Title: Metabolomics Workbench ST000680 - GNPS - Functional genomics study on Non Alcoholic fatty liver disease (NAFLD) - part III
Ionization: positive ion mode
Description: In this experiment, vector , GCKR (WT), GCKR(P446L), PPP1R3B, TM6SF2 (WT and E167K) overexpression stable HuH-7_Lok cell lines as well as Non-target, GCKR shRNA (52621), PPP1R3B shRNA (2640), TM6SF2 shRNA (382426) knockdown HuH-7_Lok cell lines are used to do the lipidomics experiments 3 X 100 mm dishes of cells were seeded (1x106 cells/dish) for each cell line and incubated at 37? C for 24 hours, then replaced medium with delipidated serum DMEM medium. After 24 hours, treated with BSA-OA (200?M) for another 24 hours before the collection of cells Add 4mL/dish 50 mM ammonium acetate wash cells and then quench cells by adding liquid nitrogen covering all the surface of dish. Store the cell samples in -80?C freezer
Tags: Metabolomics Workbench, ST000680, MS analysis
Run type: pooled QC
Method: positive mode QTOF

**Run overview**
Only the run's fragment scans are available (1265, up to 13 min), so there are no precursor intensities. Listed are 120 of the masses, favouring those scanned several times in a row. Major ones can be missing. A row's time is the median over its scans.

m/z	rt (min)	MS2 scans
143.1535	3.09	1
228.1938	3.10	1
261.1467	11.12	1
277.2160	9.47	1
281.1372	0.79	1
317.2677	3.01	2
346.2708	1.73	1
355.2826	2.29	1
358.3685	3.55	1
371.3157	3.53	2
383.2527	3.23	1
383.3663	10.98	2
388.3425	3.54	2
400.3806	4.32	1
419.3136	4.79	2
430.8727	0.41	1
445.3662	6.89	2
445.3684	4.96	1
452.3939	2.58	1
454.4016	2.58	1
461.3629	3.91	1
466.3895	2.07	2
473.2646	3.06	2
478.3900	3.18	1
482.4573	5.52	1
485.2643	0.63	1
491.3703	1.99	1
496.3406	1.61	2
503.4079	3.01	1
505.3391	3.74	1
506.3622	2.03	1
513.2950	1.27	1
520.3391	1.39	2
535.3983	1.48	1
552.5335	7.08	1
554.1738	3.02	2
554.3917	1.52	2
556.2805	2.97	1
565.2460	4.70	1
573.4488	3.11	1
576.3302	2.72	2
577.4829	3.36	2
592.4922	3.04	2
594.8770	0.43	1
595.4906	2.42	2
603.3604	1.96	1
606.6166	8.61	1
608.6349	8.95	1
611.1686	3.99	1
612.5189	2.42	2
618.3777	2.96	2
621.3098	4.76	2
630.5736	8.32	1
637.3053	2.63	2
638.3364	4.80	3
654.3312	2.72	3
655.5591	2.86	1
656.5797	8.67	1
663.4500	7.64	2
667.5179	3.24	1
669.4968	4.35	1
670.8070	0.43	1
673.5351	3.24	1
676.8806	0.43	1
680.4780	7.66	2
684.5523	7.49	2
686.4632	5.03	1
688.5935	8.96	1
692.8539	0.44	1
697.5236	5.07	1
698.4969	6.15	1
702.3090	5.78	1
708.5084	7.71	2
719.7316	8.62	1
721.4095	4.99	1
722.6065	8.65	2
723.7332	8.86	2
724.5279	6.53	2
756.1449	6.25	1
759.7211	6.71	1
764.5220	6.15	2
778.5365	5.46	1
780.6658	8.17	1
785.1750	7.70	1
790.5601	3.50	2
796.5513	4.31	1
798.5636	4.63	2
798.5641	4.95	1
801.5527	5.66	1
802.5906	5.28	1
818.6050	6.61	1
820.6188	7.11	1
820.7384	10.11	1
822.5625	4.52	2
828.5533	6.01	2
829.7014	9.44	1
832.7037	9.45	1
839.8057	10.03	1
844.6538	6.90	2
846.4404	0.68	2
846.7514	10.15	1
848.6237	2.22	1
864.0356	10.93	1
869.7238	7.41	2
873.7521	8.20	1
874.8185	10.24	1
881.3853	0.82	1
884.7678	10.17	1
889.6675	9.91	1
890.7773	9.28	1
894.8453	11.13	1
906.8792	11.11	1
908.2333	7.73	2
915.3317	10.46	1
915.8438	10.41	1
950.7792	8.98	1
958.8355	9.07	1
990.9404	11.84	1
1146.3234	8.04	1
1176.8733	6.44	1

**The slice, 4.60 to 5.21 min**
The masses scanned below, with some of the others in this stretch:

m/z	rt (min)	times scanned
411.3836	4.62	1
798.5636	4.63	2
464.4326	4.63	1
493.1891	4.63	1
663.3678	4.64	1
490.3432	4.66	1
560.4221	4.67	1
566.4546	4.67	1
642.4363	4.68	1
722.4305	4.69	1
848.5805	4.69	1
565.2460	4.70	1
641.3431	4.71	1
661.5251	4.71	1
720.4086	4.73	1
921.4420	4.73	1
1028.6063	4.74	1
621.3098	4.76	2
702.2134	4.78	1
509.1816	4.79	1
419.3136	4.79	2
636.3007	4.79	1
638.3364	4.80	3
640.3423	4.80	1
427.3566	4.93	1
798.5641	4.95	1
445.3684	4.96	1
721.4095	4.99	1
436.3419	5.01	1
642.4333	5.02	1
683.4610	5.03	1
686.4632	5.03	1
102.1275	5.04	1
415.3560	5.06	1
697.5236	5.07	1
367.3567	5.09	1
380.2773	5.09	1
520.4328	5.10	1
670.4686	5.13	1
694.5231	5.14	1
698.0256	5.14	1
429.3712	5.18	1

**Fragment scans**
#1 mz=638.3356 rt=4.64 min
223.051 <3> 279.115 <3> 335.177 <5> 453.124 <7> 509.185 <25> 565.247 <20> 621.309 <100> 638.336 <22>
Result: Best ion formula, uncertain: C33H54NO7P2+.
Peak assignments: 453.124 C21H27O7P2+; 509.185 C25H35O7P2+; 565.247 C29H43O7P2+ loss of C4H11N; 621.309 C33H51O7P2+ loss of NH3; 638.336 C33H54NO7P2+ (precursor)
Possible structures for C33H50O7P2 [M+NH4]+ (probability): CC(C)(C)c1ccc(OP2OCC3(CO2)COP(=O)(Oc2ccc(C(C)(C)C)cc2C(C)(C)C)OC3)c(C(C)(C)C)c1: 0.39; not listed: 0.61

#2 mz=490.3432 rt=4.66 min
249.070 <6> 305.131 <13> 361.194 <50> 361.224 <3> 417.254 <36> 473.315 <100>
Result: Best ion formula, uncertain: C29H49NO3P+.
Peak assignments: 305.131 C17H22O3P+; 361.194 C21H30O3P+; 417.254 C25H38O3P+ loss of C4H11N; 473.315 C29H46O3P+ loss of NH3

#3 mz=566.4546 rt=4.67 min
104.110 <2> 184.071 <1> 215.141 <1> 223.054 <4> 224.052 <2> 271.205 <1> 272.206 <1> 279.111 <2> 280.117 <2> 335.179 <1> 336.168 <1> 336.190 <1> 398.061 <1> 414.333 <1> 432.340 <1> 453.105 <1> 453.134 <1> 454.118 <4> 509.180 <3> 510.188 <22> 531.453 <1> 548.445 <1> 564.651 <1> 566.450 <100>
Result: Best ion formula, uncertain: C30H65NO6P+.

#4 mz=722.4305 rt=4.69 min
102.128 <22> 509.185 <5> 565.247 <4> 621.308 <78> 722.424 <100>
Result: Small ions: 102.128 C6H16N+. Ranked ion formulas (unconfirmed): C35H64NO14+ 0.21. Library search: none.

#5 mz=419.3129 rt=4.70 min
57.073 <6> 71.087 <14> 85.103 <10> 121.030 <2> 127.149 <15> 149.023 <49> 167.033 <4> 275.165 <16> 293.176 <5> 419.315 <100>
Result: [M+H]+ of C26H42O4; a weak lead is Diisononyl phthalate, CC(C)CCCCCCOC(=O)c1ccccc1C(=O)OCCCCCCC(C)C or something close to it. Class: Benzene and substituted derivatives.
Peak assignments: 127.149 C9H19+; 149.023 C8H5O3+; 167.033 C8H7O4+; 275.165 C17H23O3+; 293.176 C17H25O4+; 419.315 C26H43O4+ (precursor)

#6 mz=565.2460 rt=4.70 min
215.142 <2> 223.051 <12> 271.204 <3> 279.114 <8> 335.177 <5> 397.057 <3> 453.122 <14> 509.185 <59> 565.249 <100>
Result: Best ion formula, uncertain: C29H43O7P2+.
Peak assignments: 215.142 C15H19O+; 223.051 C11H12O3P+; 271.204 C19H27O+; 453.122 C21H27O7P2+; 509.185 C25H35O7P2+ loss of C4H8; 565.249 C29H43O7P2+ (precursor)

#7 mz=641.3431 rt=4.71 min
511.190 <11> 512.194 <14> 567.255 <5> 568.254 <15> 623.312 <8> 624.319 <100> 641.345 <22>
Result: Neutral losses: NH3 to 624.319. Ranked ion formulas (unconfirmed): C35H49N2O9+ 0.15; C26H54N2NaO14+ 0.11. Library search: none.

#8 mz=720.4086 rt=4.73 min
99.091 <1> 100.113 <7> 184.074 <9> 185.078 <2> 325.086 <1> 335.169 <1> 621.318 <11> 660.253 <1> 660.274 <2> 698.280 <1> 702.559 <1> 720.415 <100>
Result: Small ions: 100.113 C6H14N+, 99.091 C5H11N2+. Formula: undetermined. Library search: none.

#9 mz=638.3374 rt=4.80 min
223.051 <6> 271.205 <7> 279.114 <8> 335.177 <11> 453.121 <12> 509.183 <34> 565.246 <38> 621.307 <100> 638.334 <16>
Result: Best ion formula, uncertain: C33H54NO7P2+.
Peak assignments: 223.051 C11H12O3P+; 271.205 C19H27O+; 279.114 C15H20O3P+; 453.121 C21H27O7P2+; 509.183 C25H35O7P2+; 565.246 C29H43O7P2+ loss of C4H11N; 621.307 C33H51O7P2+ loss of NH3; 638.334 C33H54NO7P2+ (precursor)
Possible structures for C33H50O7P2 [M+NH4]+ (probability): CC(C)(C)c1ccc(OP2OCC3(CO2)COP(=O)(Oc2ccc(C(C)(C)C)cc2C(C)(C)C)OC3)c(C(C)(C)C)c1: 0.39; not listed: 0.61

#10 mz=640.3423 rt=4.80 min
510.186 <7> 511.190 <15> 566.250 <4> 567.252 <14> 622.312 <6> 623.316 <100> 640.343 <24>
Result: Neutral losses: NH3 to 623.316. Ranked ion formulas (unconfirmed): C31H50N3O11+ 0.31. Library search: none.

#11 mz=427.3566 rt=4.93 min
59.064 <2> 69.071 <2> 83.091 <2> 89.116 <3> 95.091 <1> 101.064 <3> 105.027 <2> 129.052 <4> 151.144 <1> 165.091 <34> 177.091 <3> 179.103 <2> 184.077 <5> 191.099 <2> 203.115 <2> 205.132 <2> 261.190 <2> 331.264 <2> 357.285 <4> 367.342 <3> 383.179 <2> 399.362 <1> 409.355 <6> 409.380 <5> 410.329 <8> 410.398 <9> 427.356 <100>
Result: Best ion formula, uncertain: C29H47O2+.

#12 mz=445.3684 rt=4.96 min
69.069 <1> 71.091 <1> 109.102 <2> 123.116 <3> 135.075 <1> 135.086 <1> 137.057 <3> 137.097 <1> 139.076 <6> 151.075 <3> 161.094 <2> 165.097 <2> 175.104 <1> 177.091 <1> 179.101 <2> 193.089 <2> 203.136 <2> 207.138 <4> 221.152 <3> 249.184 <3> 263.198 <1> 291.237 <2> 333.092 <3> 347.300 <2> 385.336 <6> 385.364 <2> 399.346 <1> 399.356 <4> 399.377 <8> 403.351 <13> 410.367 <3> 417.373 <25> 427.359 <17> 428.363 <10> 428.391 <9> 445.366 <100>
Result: Best ion formula, uncertain: C29H49O3+.
Peak assignments: 69.069 C5H9+; 109.102 C8H13+; 123.116 C9H15+; 137.097 C9H13O+; 139.076 C8H11O2+; 151.075 C9H11O2+; 177.091 C11H13O2+; 207.138 C13H19O2+; 249.184 C16H25O2+; 417.373 C28H49O2+ loss of CO; 427.359 C29H47O2+ loss of H2O; 428.363 C29H48O2+•; 445.366 C29H49O3+ (precursor)

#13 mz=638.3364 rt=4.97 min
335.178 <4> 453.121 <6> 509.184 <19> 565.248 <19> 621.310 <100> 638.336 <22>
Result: Best ion formula, uncertain: C33H54NO7P2+.
Peak assignments: 453.121 C21H27O7P2+; 509.184 C25H35O7P2+; 565.248 C29H43O7P2+ loss of C4H11N; 621.310 C33H51O7P2+ loss of NH3; 638.336 C33H54NO7P2+ (precursor)
Possible structures for C33H50O7P2 [M+NH4]+ (probability): CC(C)(C)c1ccc(OP2OCC3(CO2)COP(=O)(Oc2ccc(C(C)(C)C)cc2C(C)(C)C)OC3)c(C(C)(C)C)c1: 0.39; not listed: 0.61

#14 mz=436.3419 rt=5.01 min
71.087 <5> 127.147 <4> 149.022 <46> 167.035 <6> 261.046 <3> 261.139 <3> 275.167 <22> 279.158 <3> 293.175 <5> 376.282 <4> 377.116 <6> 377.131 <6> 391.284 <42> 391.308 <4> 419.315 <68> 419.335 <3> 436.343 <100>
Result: [M+NH4]+ of C26H42O4; probably Diisononyl phthalate, CC(C)CCCCCCOC(=O)c1ccccc1C(=O)OCCCCCCC(C)C or a near isomer. Class: Benzene and substituted derivatives.
Peak assignments: 127.147 C9H19+; 149.022 C8H5O3+; 293.175 C17H25O4+; 376.282 C23H38NO3+ loss of C3H8O; 391.284 C24H39O4+ loss of C2H7N; 419.315 C26H43O4+ loss of NH3; 436.343 C26H46NO4+ (precursor)

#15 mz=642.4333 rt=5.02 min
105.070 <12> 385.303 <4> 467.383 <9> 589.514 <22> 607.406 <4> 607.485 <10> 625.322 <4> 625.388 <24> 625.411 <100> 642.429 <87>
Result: Neutral losses: NH3 to 625.411. Small ions: 105.070 C8H9+. Formula: undetermined. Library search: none.

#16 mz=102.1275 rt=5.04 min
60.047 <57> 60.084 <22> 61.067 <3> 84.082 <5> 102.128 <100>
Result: Best ion formula, uncertain: C6H16N+.

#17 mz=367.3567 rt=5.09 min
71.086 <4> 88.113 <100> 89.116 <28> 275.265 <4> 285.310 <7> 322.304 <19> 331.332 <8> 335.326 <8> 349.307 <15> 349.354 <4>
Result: Best ion formula, uncertain: C24H47O2+.

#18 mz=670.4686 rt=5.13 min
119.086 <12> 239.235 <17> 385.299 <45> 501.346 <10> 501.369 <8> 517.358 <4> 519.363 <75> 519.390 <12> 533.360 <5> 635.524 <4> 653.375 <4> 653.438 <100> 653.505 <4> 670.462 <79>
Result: Best ion formula, uncertain: C40H64NO7+.
Peak assignments: 119.086 C9H11+; 385.299 C25H39NO2+•; 519.390 C31H53NO5+•; 653.438 C40H61O7+ loss of NH3; 670.462 C40H64NO7+ (precursor)

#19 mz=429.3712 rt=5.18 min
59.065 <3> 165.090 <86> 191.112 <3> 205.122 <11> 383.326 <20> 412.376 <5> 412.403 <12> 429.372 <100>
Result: Ranked ion formulas (unconfirmed): C29H49O2+ 0.68. Assuming C29H49O2+: fragments: 205.122 C13H17O2+, 165.090 C10H13O2+. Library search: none.

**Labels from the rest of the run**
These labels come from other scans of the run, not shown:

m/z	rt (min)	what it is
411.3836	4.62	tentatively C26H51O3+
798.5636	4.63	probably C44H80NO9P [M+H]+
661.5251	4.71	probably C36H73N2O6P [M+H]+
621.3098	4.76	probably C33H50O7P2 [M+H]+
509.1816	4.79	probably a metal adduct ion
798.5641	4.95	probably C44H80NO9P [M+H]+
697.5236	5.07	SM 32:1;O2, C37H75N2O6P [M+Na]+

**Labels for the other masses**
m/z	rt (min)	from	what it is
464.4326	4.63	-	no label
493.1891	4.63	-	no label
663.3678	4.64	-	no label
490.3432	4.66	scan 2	tentatively C29H49NO3P+
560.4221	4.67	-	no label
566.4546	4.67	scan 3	tentatively C30H65NO6P+
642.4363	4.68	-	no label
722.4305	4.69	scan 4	no label
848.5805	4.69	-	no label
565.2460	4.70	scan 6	tentatively C29H43O7P2+
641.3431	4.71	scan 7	no label
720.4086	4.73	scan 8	no label
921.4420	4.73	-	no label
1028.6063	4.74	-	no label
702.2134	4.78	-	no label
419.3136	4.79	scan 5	tentatively Diisononyl phthalate or an isomer, C26H42O4 [M+H]+, usually a lab contaminant
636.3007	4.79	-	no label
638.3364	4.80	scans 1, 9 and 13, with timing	probably [M+NH4]+ of the molecule that gives 621.3098 (C33H50O7P2)
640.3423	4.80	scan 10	no label
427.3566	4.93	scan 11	tentatively C29H47O2+
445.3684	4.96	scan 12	tentatively C29H49O3+
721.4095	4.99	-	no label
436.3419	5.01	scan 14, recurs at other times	likely Diisononyl phthalate or an isomer, C26H42O4 [M+NH4]+, usually a lab contaminant (perhaps background, or a peak's tail)
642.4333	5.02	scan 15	no label
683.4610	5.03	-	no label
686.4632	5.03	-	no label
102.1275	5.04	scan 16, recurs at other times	tentatively C6H16N+ (perhaps background, or a peak's tail)
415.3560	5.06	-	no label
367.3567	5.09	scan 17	tentatively C24H47O2+
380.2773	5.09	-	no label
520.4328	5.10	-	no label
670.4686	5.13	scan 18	tentatively C40H64NO7+
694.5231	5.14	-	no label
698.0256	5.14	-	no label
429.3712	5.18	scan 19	no label

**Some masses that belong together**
- At 4.76 min, 2 masses probably come from one molecule, C33H50O7P2: 621.3098 [M+H]+ and 638.3364 [M+NH4]+.